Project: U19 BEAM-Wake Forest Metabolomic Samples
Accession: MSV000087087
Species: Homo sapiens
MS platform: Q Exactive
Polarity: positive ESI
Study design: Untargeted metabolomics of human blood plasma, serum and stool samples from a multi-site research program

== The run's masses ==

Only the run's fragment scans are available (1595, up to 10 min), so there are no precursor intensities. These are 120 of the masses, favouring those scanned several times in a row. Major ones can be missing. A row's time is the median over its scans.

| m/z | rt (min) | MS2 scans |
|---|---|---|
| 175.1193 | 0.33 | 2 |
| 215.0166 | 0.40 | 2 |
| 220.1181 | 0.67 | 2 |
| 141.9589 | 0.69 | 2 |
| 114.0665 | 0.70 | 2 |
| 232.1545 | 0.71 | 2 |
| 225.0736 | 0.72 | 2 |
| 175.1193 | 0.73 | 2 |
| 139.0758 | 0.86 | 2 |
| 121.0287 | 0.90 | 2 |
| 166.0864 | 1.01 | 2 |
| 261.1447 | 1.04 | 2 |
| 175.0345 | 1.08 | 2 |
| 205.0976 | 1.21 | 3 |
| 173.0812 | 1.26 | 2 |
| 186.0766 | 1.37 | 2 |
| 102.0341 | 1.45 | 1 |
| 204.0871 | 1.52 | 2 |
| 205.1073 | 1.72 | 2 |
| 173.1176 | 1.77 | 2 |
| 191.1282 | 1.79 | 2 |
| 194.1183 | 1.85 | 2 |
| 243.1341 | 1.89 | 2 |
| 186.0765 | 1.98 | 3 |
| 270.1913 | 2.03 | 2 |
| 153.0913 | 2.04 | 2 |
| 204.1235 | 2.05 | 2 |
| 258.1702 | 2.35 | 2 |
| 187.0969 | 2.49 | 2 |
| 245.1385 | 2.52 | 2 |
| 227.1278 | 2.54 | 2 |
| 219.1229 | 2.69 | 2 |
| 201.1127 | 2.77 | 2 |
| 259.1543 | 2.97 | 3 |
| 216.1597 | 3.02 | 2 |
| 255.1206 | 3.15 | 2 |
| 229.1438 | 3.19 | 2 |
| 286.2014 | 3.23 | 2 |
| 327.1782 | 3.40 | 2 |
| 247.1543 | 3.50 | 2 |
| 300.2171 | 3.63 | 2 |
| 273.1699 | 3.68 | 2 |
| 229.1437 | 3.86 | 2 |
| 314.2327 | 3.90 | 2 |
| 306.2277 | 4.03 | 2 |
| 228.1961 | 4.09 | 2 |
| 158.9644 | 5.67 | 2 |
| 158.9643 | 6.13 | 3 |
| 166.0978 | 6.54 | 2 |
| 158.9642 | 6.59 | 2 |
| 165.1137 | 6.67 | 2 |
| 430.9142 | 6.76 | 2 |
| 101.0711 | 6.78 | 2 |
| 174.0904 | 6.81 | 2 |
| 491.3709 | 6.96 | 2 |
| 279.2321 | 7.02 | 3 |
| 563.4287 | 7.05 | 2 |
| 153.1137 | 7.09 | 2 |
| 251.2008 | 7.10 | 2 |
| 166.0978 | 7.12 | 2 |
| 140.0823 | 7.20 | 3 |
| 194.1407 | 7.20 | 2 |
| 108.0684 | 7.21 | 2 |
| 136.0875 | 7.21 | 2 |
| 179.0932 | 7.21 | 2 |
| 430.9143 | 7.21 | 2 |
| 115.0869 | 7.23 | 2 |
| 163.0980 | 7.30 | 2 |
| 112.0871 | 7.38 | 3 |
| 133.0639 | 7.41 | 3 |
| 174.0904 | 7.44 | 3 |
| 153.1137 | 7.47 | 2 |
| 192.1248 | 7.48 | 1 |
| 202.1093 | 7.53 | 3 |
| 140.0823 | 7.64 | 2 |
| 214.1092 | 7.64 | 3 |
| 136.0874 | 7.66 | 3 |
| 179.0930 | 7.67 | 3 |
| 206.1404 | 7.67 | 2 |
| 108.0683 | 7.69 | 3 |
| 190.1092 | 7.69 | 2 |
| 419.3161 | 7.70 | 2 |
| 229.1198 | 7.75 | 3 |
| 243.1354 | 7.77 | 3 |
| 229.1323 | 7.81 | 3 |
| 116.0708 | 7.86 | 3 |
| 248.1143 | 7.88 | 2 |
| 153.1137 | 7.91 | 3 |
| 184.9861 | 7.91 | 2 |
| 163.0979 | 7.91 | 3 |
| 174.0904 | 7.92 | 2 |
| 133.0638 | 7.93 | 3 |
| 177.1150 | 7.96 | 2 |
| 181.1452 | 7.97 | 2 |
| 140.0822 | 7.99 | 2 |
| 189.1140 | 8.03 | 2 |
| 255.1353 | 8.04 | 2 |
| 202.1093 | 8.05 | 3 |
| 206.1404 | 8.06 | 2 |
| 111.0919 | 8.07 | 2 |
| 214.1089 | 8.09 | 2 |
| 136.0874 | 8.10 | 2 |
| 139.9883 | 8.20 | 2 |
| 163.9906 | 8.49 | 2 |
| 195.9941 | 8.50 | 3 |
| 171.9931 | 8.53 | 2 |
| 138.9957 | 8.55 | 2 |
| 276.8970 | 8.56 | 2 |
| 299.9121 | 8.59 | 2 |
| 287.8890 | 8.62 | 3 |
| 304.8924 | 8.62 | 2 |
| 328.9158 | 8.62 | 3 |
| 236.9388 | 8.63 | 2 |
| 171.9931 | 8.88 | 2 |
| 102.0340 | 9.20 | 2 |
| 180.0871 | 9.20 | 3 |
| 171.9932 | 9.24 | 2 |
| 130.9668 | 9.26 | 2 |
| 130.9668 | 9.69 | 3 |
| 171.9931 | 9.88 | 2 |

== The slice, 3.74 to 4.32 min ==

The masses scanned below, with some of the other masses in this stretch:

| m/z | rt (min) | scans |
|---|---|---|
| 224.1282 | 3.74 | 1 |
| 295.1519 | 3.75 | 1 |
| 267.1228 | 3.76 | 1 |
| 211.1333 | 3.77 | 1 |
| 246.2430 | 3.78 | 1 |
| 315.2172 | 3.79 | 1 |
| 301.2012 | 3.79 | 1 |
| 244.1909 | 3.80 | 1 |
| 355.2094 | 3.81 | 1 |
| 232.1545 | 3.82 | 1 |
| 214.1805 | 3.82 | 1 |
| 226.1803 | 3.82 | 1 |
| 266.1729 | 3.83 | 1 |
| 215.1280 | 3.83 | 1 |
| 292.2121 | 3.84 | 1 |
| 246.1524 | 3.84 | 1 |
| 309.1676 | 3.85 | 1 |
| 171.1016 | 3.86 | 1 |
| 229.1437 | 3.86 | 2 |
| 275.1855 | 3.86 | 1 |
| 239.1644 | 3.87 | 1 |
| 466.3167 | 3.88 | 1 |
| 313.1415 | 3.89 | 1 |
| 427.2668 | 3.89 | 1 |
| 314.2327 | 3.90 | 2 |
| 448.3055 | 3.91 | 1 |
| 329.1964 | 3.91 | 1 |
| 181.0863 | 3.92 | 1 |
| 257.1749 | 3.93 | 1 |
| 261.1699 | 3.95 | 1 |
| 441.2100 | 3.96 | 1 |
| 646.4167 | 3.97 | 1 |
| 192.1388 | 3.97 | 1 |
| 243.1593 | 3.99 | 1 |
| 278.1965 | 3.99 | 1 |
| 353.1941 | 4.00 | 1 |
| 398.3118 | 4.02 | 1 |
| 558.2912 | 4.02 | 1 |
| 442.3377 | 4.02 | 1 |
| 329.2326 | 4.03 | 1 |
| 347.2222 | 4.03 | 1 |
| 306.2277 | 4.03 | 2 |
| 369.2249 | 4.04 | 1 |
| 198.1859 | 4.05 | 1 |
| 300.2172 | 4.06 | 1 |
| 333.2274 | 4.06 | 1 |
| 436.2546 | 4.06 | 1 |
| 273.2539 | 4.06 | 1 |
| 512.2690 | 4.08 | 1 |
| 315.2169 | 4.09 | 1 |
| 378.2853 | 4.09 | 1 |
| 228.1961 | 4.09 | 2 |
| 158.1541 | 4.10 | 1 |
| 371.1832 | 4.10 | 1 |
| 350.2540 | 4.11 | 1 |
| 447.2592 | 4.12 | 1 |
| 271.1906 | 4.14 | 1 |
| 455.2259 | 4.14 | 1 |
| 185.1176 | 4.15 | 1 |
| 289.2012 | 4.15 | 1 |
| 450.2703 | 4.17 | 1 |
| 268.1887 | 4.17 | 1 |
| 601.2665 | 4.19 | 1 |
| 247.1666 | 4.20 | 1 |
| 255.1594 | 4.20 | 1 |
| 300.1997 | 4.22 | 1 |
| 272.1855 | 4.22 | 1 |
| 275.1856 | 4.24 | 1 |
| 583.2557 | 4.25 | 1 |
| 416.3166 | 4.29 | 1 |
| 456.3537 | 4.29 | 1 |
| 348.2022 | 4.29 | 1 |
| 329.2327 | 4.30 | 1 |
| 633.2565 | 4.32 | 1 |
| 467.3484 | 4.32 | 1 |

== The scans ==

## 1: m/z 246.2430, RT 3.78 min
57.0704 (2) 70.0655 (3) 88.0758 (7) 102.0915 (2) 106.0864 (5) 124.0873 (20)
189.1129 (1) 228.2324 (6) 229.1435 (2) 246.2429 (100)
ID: Composition C14H32NO2+; not identified further.

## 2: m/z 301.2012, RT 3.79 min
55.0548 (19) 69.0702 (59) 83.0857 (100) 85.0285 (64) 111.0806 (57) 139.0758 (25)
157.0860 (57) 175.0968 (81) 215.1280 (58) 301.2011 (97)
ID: Ion formula probably C16H29O5+. Estimated probability 0.74.
Peak assignments: 55.0548: C4H7+; 69.0702: C5H9+; 83.0857: C6H11+; 85.0285: C4H5O2+; 111.0806: C7H11O+; 139.0758: C8H11O2+; 157.0860: C8H13O3+; 175.0968: C8H15O4+; 215.1280: C11H19O4+; 301.2011: C16H29O5+ (precursor)

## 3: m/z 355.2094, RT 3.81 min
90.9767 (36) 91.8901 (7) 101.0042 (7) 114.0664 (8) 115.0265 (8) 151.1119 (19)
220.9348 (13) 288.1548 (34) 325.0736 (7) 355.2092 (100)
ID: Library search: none. No confident formula. By mass alone: 151.1119 C10H15O+, 114.0664 C4H8N3O+.

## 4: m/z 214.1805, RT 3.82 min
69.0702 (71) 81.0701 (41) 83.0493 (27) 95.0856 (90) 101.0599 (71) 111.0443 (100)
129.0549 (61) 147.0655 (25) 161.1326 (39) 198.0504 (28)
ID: Composition C12H24NO2+; not identified further. Estimated probability 0.99.
Peak assignments: 69.0702: C5H9+; 81.0701: C6H9+; 83.0493: C5H7O+; 95.0856: C7H11+; 101.0599: C5H9O2+; 111.0443: C6H7O2+; 161.1326: C12H17+

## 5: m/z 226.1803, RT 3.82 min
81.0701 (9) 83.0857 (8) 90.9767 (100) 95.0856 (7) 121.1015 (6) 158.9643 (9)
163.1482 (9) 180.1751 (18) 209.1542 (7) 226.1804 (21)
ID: Ion formula probably C13H24NO2+. Some main peaks are unassigned, so the spectrum may be mixed.

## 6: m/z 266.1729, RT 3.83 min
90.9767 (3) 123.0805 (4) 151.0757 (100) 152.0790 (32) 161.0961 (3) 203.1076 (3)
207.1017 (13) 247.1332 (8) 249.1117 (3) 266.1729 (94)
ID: Composition C13H25NNaO3+; not identified further. This ion alone may not settle the call. Some main peaks are unassigned, so the spectrum may be mixed.

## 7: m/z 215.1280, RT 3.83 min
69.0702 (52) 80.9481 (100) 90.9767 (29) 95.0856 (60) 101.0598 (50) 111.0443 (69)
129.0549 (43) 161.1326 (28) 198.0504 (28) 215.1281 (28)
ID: Ion formula probably C11H19O4+. Estimated probability 0.70.
Possible structures for C11H18O4 [M+H]+ (probability): 3,3-dimethyl-1,5-dioxacycloundecane-6,11-dione, CC1(C)COC(=O)CCCCC(=O)OC1: 0.16; 1,7-dioxacyclotridecane-8,13-dione, O=C1CCCCC(=O)OCCCCCO1: 0.06; not listed: 0.78
Peak assignments: 69.0702: C5H9+; 95.0856: C7H11+; 101.0598: C5H9O2+; 111.0443: C6H7O2+; 129.0549: C6H9O3+; 215.1281: C11H19O4+ (precursor)

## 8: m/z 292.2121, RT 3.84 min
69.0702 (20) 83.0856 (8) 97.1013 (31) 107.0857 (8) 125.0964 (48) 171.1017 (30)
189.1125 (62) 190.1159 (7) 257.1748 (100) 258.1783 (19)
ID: Tentatively neopentyl glycol azelate, CC(C)(CO)COC(=O)CCCCCCCC(=O)O (C14H26O5, [M+NH4]+). Estimated probability 0.54. Class: Hydroxy acids and derivatives.
Possible structures for C14H26O5 [M+NH4]+ (probability): neopentyl glycol azelate, CC(C)(CO)COC(=O)CCCCCCCC(=O)O: 0.54; 9-(5-hydroxypentoxy)-9-oxononanoic acid, O=C(O)CCCCCCCC(=O)OCCCCCO: 0.04; not listed: 0.42
Peak assignments: 69.0702: C5H9+; 83.0856: C6H11+; 97.1013: C7H13+; 107.0857: C8H11+; 125.0964: C8H13O+; 189.1125: C9H17O4+; 257.1748: C14H25O4+

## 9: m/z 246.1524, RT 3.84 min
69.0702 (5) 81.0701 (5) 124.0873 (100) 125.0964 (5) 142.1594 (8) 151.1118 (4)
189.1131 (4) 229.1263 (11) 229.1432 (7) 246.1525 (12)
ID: Composition C12H24NO2S+; not identified further.

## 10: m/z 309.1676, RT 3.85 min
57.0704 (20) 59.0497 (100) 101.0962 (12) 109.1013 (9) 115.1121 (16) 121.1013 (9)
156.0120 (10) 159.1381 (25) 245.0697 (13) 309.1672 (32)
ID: Ion formula probably C15H26NaO5+. This spectrum alone may not be enough to confirm it. Estimated probability 0.52.
Peak assignments: 57.0704: C4H9+; 59.0497: C3H7O+; 101.0962: C6H13O+; 109.1013: C8H13+; 115.1121: C7H15O+; 121.1013: C9H13+; 159.1381: C9H19O2+; 309.1672: C15H26NaO5+ (precursor)

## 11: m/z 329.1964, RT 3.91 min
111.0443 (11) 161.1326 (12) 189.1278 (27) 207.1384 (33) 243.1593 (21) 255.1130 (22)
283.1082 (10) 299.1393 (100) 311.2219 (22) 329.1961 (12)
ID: Ion formula probably C17H29O6+. This ion alone may not settle the call. Some main peaks are unassigned, so the spectrum may be mixed.

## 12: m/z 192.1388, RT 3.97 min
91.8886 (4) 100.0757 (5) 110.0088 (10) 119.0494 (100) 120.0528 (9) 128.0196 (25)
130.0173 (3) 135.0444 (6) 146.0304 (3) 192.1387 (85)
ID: Composition C12H18NO+; not identified further. Estimated probability 1.00. Class: Benzene and substituted derivatives.
Peak assignments: 100.0757: C5H10NO+; 119.0494: C8H7O+; 192.1387: C12H18NO+ (precursor)

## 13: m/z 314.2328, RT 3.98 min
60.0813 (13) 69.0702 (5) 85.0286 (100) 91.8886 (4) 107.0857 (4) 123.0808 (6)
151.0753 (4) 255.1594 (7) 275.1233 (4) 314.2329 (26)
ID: CAR 10:1, C17H31NO4, [M+H]+; acylcarnitine by its class-specific fragments.
Peak assignments: 60.0813: C3H10N+; 69.0702: C5H9+; 85.0286: C4H5O2+; 123.0808: C8H11O+; 255.1594: C14H23O4+; 314.2329: C17H32NO4+ (precursor)

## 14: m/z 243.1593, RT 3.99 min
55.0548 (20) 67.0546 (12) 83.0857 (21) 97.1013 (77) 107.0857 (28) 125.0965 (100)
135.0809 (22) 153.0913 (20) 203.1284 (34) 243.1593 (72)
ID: Composition C13H23O4+; not identified further. Estimated probability 1.00.
Peak assignments: 55.0548: C4H7+; 67.0546: C5H7+; 83.0857: C6H11+; 97.1013: C7H13+; 107.0857: C8H11+; 125.0965: C8H13O+; 153.0913: C9H13O2+; 203.1284: C10H19O4+; 243.1593: C13H23O4+ (precursor)

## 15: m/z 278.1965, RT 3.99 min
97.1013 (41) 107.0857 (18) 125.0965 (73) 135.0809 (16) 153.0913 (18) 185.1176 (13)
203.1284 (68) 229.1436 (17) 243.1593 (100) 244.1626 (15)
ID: Likely formula C13H24O5 ([M+NH4]+, ion C13H28NO5+). Estimated probability 1.00.
Possible structures for C13H24O5 [M+NH4]+ (probability): 9-O-(3-hydroxypropyl) 1-O-methyl nonanedioate, COC(=O)CCCCCCCC(=O)OCCCO (in silico): 0.15; 9-(4-hydroxybutoxy)-9-oxononanoic acid, O=C(O)CCCCCCCC(=O)OCCCCO: 0.04; not listed: 0.81
Peak assignments: 97.1013: C7H13+; 107.0857: C8H11+; 125.0965: C8H13O+; 135.0809: C9H11O+; 185.1176: C10H17O3+; 203.1284: C10H19O4+; 229.1436: C12H21O4+; 243.1593: C13H23O4+

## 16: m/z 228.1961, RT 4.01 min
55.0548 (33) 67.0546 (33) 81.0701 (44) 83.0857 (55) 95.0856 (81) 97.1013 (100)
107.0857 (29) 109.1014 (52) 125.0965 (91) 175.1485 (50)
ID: Composition C13H26NO2+; not identified further. Estimated probability 1.00.
Peak assignments: 55.0548: C4H7+; 67.0546: C5H7+; 81.0701: C6H9+; 83.0857: C6H11+; 95.0856: C7H11+; 97.1013: C7H13+; 107.0857: C8H11+; 109.1014: C8H13+; 125.0965: C8H13O+; 175.1485: C13H19+

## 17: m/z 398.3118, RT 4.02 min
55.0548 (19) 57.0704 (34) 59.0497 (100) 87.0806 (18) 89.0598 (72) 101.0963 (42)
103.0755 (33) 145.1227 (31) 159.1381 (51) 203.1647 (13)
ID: Likely formula C19H40O7 ([M+NH4]+, ion C19H44NO7+). Estimated probability 0.98. Class: Organooxygen compounds.
Possible structures for C19H40O7 [M+NH4]+ (probability): CCCCOCCOCCOCCOCCOCCOCCOCCC: 0.11; not listed: 0.89
Peak assignments: 55.0548: C4H7+; 57.0704: C4H9+; 59.0497: C3H7O+; 87.0806: C5H11O+; 89.0598: C4H9O2+; 101.0963: C6H13O+; 103.0755: C5H11O2+; 145.1227: C8H17O2+; 159.1381: C9H19O2+; 203.1647: C11H23O3+

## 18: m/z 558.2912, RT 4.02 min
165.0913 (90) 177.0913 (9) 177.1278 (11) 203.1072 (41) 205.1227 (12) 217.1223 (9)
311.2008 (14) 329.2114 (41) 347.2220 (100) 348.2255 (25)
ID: Likely formula C27H40O11 ([M+NH4]+, ion C27H44NO11+). Estimated probability 0.98.
Peak assignments: 165.0913: C10H13O2+; 177.0913: C11H13O2+; 177.1278: C12H17O+; 203.1072: C13H15O2+; 205.1227: C13H17O2+; 217.1223: C14H17O2+; 329.2114: C21H29O3+; 347.2220: C21H31O4+

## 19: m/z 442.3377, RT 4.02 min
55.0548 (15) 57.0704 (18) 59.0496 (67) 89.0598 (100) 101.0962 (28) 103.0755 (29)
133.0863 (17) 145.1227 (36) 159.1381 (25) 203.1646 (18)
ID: Likely formula C21H44O8 ([M+NH4]+, ion C21H48NO8+). Estimated probability 0.96. Class: Organooxygen compounds.
Possible structures for C21H44O8 [M+NH4]+ (probability): CCCCOCCOCCOCCOCCOCCOCCOCCOCCC (in silico): 0.07; CCCCOCCOCCOCCOCCOCCOCCOCCOC(C)C: 0.05; not listed: 0.88
Peak assignments: 55.0548: C4H7+; 57.0704: C4H9+; 59.0496: C3H7O+; 89.0598: C4H9O2+; 101.0962: C6H13O+; 103.0755: C5H11O2+; 133.0863: C6H13O3+; 145.1227: C8H17O2+; 159.1381: C9H19O2+; 203.1646: C11H23O3+

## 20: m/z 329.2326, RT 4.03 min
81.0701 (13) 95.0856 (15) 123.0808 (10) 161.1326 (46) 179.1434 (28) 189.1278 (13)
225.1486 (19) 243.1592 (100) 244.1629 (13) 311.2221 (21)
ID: Ion formula probably C18H33O5+. Estimated probability 0.81.
Peak assignments: 81.0701: C6H9+; 95.0856: C7H11+; 123.0808: C8H11O+; 161.1326: C12H17+; 179.1434: C12H19O+; 225.1486: C13H21O3+; 243.1592: C13H23O4+; 311.2221: C18H31O4+

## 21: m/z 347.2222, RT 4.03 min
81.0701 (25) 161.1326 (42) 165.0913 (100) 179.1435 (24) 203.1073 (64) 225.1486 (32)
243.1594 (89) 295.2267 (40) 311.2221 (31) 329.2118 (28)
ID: Composition C21H31O4+; not identified further. Estimated probability 1.00.
Peak assignments: 81.0701: C6H9+; 161.1326: C12H17+; 165.0913: C10H13O2+; 179.1435: C12H19O+; 203.1073: C13H15O2+; 225.1486: C13H21O3+; 243.1594: C13H23O4+; 329.2118: C21H29O3+

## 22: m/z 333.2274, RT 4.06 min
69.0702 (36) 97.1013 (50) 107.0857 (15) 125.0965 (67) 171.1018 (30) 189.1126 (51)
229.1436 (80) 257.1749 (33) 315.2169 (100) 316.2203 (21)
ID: Likely formula C17H32O6 ([M+H]+, ion C17H33O6+). Estimated probability 0.99. Class: Fatty Acyls.
Peak assignments: 69.0702: C5H9+; 97.1013: C7H13+; 107.0857: C8H11+; 125.0965: C8H13O+; 171.1018: C9H15O3+; 189.1126: C9H17O4+; 229.1436: C12H21O4+; 257.1749: C14H25O4+; 315.2169: C17H31O5+

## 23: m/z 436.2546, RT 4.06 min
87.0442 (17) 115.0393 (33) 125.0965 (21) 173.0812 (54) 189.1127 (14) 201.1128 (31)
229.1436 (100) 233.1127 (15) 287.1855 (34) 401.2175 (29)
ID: Likely formula C20H34O9 ([M+NH4]+, ion C20H38NO9+). Estimated probability 0.96.
Possible structures for C20H34O9 [M+NH4]+ (probability): O=C(O)CCCCCCCC(=O)OCCCOCCCOC(=O)CCCC(=O)O (in silico): 0.09; CC(COCC(C)OC(=O)CCCC(=O)O)OC(=O)CCCCCCCC(=O)O (in silico): 0.03; not listed: 0.88
Peak assignments: 87.0442: C4H7O2+; 115.0393: C5H7O3+; 125.0965: C8H13O+; 173.0812: C8H13O4+; 189.1127: C9H17O4+; 201.1128: C10H17O4+; 229.1436: C12H21O4+; 287.1855: C15H27O5+; 401.2175: C20H33O8+

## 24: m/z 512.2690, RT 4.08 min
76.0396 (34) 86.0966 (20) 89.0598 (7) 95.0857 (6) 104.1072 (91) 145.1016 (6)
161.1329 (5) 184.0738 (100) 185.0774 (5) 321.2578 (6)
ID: Formula only (level 4): C24H35F2N5O5, [M+H]+.
Peak assignments: 76.0396: C2H6NO2+; 86.0966: C5H12N+; 95.0857: C7H11+; 104.1072: C5H14NO+; 161.1329: C12H17+

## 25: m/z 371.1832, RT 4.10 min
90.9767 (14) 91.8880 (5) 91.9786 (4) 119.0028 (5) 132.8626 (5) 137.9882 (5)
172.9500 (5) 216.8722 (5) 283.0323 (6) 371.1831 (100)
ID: Elutes with scan 22, and together they fit one molecule, C17H32O6, as [M+H]+ there and [M+K]+ here. So this ion is probably C17H32KO6+.

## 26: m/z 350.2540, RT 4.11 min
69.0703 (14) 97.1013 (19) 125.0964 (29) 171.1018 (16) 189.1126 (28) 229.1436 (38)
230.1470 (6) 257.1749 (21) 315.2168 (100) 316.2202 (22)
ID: Comes out with scan 22, and together they fit one molecule, C17H32O6, as [M+H]+ there and [M+NH4]+ here. That would make the ion C17H36NO6+.
Peak assignments: 69.0703: C5H9+; 97.1013: C7H13+; 125.0964: C8H13O+; 171.1018: C9H15O3+; 189.1126: C9H17O4+; 257.1749: C14H25O4+; 315.2168: C17H31O5+

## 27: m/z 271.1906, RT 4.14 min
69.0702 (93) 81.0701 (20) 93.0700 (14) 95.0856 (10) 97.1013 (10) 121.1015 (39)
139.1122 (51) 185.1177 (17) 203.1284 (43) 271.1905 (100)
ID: Composition C15H27O4+; not identified further. Estimated probability 1.00.
Peak assignments: 69.0702: C5H9+; 81.0701: C6H9+; 93.0700: C7H9+; 95.0856: C7H11+; 97.1013: C7H13+; 121.1015: C9H13+; 139.1122: C9H15O+; 185.1177: C10H17O3+; 203.1284: C10H19O4+; 271.1905: C15H27O4+ (precursor)

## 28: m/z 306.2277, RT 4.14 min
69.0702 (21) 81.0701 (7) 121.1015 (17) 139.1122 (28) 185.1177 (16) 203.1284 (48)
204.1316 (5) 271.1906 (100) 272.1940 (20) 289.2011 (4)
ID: Likely formula C15H28O5 ([M+NH4]+, ion C15H32NO5+). Estimated probability 0.99.
Possible structures for C15H28O5 [M+NH4]+ (probability): neopentyl glycol sebacate, CC(C)(CO)COC(=O)CCCCCCCCC(=O)O: 0.44; not listed: 0.56
Peak assignments: 69.0702: C5H9+; 81.0701: C6H9+; 121.1015: C9H13+; 139.1122: C9H15O+; 203.1284: C10H19O4+; 271.1906: C15H27O4+

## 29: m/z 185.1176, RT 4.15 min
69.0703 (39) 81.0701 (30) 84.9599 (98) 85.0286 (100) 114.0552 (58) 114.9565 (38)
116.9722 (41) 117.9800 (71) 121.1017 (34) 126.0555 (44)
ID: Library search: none. No confident formula. Neutral losses: CH2O2 + H2O to 121.1017. By mass alone: 126.0555 C6H8NO2+, 121.1017 C9H13+, 114.0552 C5H8NO2+, 85.0286 C4H5O2+, 81.0701 C6H9+, 69.0703 C5H9+.

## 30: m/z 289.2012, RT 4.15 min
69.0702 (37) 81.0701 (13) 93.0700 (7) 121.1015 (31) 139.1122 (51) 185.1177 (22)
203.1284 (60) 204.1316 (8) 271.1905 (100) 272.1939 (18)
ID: Tentatively neopentyl glycol sebacate, CC(C)(CO)COC(=O)CCCCCCCCC(=O)O (C15H28O5, [M+H]+). Estimated probability 0.51.
Possible structures for C15H28O5 [M+H]+ (probability): neopentyl glycol sebacate, CC(C)(CO)COC(=O)CCCCCCCCC(=O)O: 0.51; 10-(5-hydroxypentoxy)-10-oxodecanoic acid, O=C(O)CCCCCCCCC(=O)OCCCCCO: 0.04; 10-(4-hydroxypentoxy)-10-oxodecanoic acid, CC(O)CCCOC(=O)CCCCCCCCC(=O)O: 0.04; not listed: 0.41
Peak assignments: 69.0702: C5H9+; 81.0701: C6H9+; 93.0700: C7H9+; 121.1015: C9H13+; 139.1122: C9H15O+; 185.1177: C10H17O3+; 203.1284: C10H19O4+; 271.1905: C15H27O4+

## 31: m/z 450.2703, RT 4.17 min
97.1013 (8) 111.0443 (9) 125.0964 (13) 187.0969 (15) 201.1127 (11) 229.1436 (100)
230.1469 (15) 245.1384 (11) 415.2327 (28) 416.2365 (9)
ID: Likely formula C21H36O9 ([M+NH4]+, ion C21H40NO9+). Estimated probability 0.92.
Peak assignments: 97.1013: C7H13+; 111.0443: C6H7O2+; 125.0964: C8H13O+; 187.0969: C9H15O4+; 201.1127: C10H17O4+; 229.1436: C12H21O4+; 245.1384: C12H21O5+; 415.2327: C21H35O8+

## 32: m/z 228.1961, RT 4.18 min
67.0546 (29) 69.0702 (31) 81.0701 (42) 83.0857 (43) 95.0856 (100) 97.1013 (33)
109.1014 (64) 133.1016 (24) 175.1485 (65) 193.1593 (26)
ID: Composition C13H26NO2+; not identified further. Estimated probability 1.00. Class: Fatty Acyls.
Peak assignments: 67.0546: C5H7+; 69.0702: C5H9+; 81.0701: C6H9+; 83.0857: C6H11+; 95.0856: C7H11+; 97.1013: C7H13+; 109.1014: C8H13+; 133.1016: C10H13+; 175.1485: C13H19+; 193.1593: C13H21O+

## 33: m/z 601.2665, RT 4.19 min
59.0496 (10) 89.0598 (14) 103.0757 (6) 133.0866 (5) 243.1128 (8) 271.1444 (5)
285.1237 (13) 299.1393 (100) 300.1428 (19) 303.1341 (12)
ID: Composition C33H37N4O7+; not identified further. Estimated probability 0.95. Class: Tetrapyrroles and derivatives.
Peak assignments: 59.0496: C3H7O+; 103.0757: C5H11O2+; 243.1128: C14H15N2O2+; 271.1444: C16H19N2O2+; 285.1237: C16H17N2O3+; 299.1393: C17H19N2O3+; 303.1341: C16H19N2O4+

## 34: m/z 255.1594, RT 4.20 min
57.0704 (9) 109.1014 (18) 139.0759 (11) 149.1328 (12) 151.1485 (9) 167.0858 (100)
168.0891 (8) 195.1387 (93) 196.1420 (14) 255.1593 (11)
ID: Composition C14H23O4+; not identified further. Estimated probability 0.97.
Peak assignments: 57.0704: C4H9+; 109.1014: C8H13+; 139.0759: C8H11O2+; 149.1328: C11H17+; 151.1485: C11H19+; 167.0858: C13H11+; 195.1387: C12H19O2+; 255.1593: C14H23O4+ (precursor)

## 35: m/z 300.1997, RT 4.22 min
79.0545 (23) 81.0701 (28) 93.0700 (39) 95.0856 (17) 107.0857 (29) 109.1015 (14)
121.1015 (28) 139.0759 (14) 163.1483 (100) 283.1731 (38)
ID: Composition C16H30NO2S+; not identified further. Estimated probability 0.93.
Peak assignments: 79.0545: C6H7+; 81.0701: C6H9+; 93.0700: C7H9+; 95.0856: C7H11+; 107.0857: C8H11+; 109.1015: C8H13+; 121.1015: C9H13+; 139.0759: C8H11O2+; 163.1483: C12H19+; 283.1731: C16H27O2S+

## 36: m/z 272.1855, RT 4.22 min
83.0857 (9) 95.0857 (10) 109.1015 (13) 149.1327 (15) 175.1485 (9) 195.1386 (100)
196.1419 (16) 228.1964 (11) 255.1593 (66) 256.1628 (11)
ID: Composition C14H26NO4+; not identified further. Estimated probability 1.00.
Peak assignments: 83.0857: C6H11+; 95.0857: C7H11+; 109.1015: C8H13+; 149.1327: C11H17+; 175.1485: C13H19+; 195.1386: C12H19O2+; 228.1964: C13H26NO2+; 255.1593: C14H23O4+

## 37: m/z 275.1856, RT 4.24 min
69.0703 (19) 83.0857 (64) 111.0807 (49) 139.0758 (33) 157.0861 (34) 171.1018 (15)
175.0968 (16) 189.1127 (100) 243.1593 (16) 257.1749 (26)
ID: Likely formula C14H26O5 ([M+H]+, ion C14H27O5+). Estimated probability 1.00.
Possible structures for C14H26O5 [M+H]+ (probability): neopentyl glycol azelate, CC(C)(CO)COC(=O)CCCCCCCC(=O)O: 0.08; COC(=O)CCCCCCC(=O)OCC(C)(C)CO (in silico): 0.05; not listed: 0.87
Peak assignments: 69.0703: C5H9+; 83.0857: C6H11+; 111.0807: C7H11O+; 139.0758: C8H11O2+; 157.0861: C8H13O3+; 171.1018: C9H15O3+; 175.0968: C8H15O4+; 189.1127: C9H17O4+; 243.1593: C13H23O4+; 257.1749: C14H25O4+

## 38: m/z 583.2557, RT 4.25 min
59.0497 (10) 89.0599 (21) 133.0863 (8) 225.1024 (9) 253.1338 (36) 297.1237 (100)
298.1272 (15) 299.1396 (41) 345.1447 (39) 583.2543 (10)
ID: Likely formula C33H34N4O6 ([M+H]+, ion C33H35N4O6+). Estimated probability 0.80.
Peak assignments: 59.0497: C3H7O+; 225.1024: C14H13N2O+; 253.1338: C16H17N2O+; 297.1237: C17H17N2O3+; 299.1396: C17H19N2O3+; 345.1447: C18H21N2O5+; 583.2543: C33H35N4O6+ (precursor)

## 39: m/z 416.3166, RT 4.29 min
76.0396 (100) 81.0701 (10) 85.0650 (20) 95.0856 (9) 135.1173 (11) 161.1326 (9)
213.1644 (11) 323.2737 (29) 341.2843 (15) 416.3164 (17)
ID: Composition C26H42NO3+; not identified further. Estimated probability 1.00. Class: Steroids and steroid derivatives.
Peak assignments: 76.0396: C2H6NO2+; 81.0701: C6H9+; 85.0650: C5H9O+; 95.0856: C7H11+; 135.1173: C10H15+; 161.1326: C12H17+; 213.1644: C16H21+; 323.2737: C24H35+; 341.2843: C24H37O+; 416.3164: C26H42NO3+ (precursor)

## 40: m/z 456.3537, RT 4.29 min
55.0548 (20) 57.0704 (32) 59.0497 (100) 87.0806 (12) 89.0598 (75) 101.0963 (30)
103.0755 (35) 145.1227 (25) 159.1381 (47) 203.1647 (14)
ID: Likely formula C22H46O8 ([M+NH4]+, ion C22H50NO8+). Estimated probability 0.97. Class: Organooxygen compounds.
Peak assignments: 55.0548: C4H7+; 57.0704: C4H9+; 59.0497: C3H7O+; 87.0806: C5H11O+; 89.0598: C4H9O2+; 101.0963: C6H13O+; 103.0755: C5H11O2+; 145.1227: C8H17O2+; 159.1381: C9H19O2+; 203.1647: C11H23O3+

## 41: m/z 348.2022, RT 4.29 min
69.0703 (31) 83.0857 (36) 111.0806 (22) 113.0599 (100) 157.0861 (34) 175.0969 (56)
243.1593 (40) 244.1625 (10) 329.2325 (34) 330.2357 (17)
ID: Ion formula probably C16H30NO7+. Estimated probability 0.69.
Possible structures for C16H26O7 [M+NH4]+ (probability): Tetraethylene glycol dimethacrylate, C=C(C)C(=O)OCCOCCOCCOCCOC(=O)C(=C)C: 0.41; C=C(C)C(=O)OCCOCCOC(=O)CCCCCCC(=O)O (in silico): 0.03; not listed: 0.56
Peak assignments: 69.0703: C5H9+; 83.0857: C6H11+; 111.0806: C7H11O+; 113.0599: C6H9O2+; 157.0861: C8H13O3+; 175.0969: C8H15O4+; 243.1593: C13H23O4+

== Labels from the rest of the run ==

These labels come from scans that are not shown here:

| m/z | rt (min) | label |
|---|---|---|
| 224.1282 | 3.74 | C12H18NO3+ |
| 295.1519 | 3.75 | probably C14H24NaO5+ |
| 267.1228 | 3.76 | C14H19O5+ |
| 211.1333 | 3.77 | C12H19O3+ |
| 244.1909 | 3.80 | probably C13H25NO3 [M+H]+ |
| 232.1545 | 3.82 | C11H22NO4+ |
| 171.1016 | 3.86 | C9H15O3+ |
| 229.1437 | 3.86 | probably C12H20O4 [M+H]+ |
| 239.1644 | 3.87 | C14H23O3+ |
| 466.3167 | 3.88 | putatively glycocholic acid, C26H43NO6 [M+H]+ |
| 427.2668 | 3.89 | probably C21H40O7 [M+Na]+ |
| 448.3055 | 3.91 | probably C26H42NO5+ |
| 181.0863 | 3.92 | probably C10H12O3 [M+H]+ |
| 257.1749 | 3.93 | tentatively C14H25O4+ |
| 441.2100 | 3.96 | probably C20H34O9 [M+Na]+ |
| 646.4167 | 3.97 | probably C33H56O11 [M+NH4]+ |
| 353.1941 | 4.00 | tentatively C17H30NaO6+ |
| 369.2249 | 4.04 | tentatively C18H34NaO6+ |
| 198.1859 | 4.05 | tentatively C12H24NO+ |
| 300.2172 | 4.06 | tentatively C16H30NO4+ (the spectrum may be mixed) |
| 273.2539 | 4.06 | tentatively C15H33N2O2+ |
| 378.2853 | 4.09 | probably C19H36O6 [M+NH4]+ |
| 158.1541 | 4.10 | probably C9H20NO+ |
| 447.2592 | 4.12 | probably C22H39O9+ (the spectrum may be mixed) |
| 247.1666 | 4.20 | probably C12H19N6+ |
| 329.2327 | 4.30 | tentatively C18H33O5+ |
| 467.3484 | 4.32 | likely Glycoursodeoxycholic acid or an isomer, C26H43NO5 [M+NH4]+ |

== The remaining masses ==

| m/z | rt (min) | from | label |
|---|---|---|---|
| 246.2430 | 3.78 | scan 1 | probably C14H32NO2+ |
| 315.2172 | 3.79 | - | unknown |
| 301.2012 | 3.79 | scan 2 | tentatively C16H29O5+ |
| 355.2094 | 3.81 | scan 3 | unknown |
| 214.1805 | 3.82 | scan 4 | C12H24NO2+ |
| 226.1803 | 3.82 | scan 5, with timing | probably [M+H-H2O]+ of the molecule that gives 244.1909 (C13H25NO3) |
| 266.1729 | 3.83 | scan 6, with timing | probably [M+Na]+ of the molecule that gives 244.1909 (C13H25NO3) |
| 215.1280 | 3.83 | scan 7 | tentatively C11H19O4+ |
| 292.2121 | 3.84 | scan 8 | tentatively neopentyl glycol azelate, C14H26O5 [M+NH4]+, usually a lab contaminant |
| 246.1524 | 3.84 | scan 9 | probably C12H24NO2S+ |
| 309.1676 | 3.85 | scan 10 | tentatively C15H26NaO5+ |
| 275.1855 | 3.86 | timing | probably [M+H]+ of the molecule that gives 292.2121 (tentatively neopentyl glycol azelate), usually a lab contaminant |
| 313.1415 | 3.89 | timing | probably [M+K]+ of the molecule that gives 292.2121 (tentatively neopentyl glycol azelate), usually a lab contaminant |
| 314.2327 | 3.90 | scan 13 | CAR 10:1, C17H31NO4 [M+H]+ |
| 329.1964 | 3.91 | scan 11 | tentatively C17H29O6+ (the spectrum may be mixed) |
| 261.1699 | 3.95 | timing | probably [M+H]+ of the molecule that gives 278.1965 (C13H24O5) |
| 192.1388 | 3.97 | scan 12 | C12H18NO+ |
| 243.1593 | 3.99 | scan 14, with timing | probably [M+H-H2O]+ of the molecule that gives 278.1965 (C13H24O5) |
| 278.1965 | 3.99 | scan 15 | probably C13H24O5 [M+NH4]+ |
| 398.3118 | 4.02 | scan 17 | probably C19H40O7 [M+NH4]+ |
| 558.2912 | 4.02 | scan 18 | probably C27H40O11 [M+NH4]+ |
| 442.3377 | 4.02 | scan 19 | probably C21H44O8 [M+NH4]+ |
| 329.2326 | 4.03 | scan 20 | tentatively C18H33O5+ |
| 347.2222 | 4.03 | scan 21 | C21H31O4+ |
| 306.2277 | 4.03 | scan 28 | probably C15H28O5 [M+NH4]+ |
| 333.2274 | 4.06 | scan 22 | probably C17H32O6 [M+H]+ |
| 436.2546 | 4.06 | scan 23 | probably C20H34O9 [M+NH4]+ |
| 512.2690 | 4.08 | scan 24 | probably C24H35F2N5O5 [M+H]+ |
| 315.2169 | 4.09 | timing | probably [M+H-H2O]+ of the molecule that gives 333.2274 (C17H32O6) |
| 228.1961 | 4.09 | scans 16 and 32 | C13H26NO2+ |
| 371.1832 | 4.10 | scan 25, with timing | probably [M+K]+ of the molecule that gives 333.2274 (C17H32O6) |
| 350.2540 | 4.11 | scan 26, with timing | probably [M+NH4]+ of the molecule that gives 333.2274 (C17H32O6) |
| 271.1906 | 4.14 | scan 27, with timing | probably [M+H-H2O]+ of the molecule that gives 289.2012 (tentatively neopentyl glycol sebacate), usually a lab contaminant |
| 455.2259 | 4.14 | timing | probably [M+Na]+ of the molecule that gives 450.2703 (C21H36O9) |
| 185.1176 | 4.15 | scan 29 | unknown |
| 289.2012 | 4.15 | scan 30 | tentatively neopentyl glycol sebacate, C15H28O5 [M+H]+, usually a lab contaminant |
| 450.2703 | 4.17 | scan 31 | probably C21H36O9 [M+NH4]+ |
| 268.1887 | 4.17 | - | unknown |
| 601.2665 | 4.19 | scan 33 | C33H37N4O7+ |
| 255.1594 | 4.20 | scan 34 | C14H23O4+ |
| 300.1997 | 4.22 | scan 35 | C16H30NO2S+ |
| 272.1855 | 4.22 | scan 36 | C14H26NO4+ |
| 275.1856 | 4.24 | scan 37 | probably C14H26O5 [M+H]+ |
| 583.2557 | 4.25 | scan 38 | probably C33H34N4O6 [M+H]+ |
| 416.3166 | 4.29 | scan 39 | C26H42NO3+ |
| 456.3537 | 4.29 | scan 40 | probably C22H46O8 [M+NH4]+ |
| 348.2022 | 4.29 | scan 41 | tentatively C16H30NO7+ |
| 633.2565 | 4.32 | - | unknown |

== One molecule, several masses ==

- At 3.80 min, 3 masses probably come from one molecule, C13H25NO3: 244.1909 [M+H]+, 266.1729 [M+Na]+ and 226.1803 [M+H-H2O]+.
- At 3.84 min, 3 masses probably come from one molecule, tentatively neopentyl glycol azelate (C14H26O5), usually a lab contaminant: 292.2121 [M+NH4]+, 275.1855 [M+H]+ and 313.1415 [M+K]+.
- At 3.99 min, 3 masses probably come from one molecule, C13H24O5: 278.1965 [M+NH4]+, 261.1699 [M+H]+ and 243.1593 [M+H-H2O]+.
- At 4.06 min, 4 masses probably come from one molecule, C17H32O6: 333.2274 [M+H]+, 350.2540 [M+NH4]+, 371.1832 [M+K]+ and 315.2169 [M+H-H2O]+.
- At 4.15 min, 2 masses probably come from one molecule, tentatively neopentyl glycol sebacate (C15H28O5), usually a lab contaminant: 289.2012 [M+H]+ and 271.1906 [M+H-H2O]+.
- At 4.17 min, 2 masses probably come from one molecule, C21H36O9: 450.2703 [M+NH4]+ and 455.2259 [M+Na]+.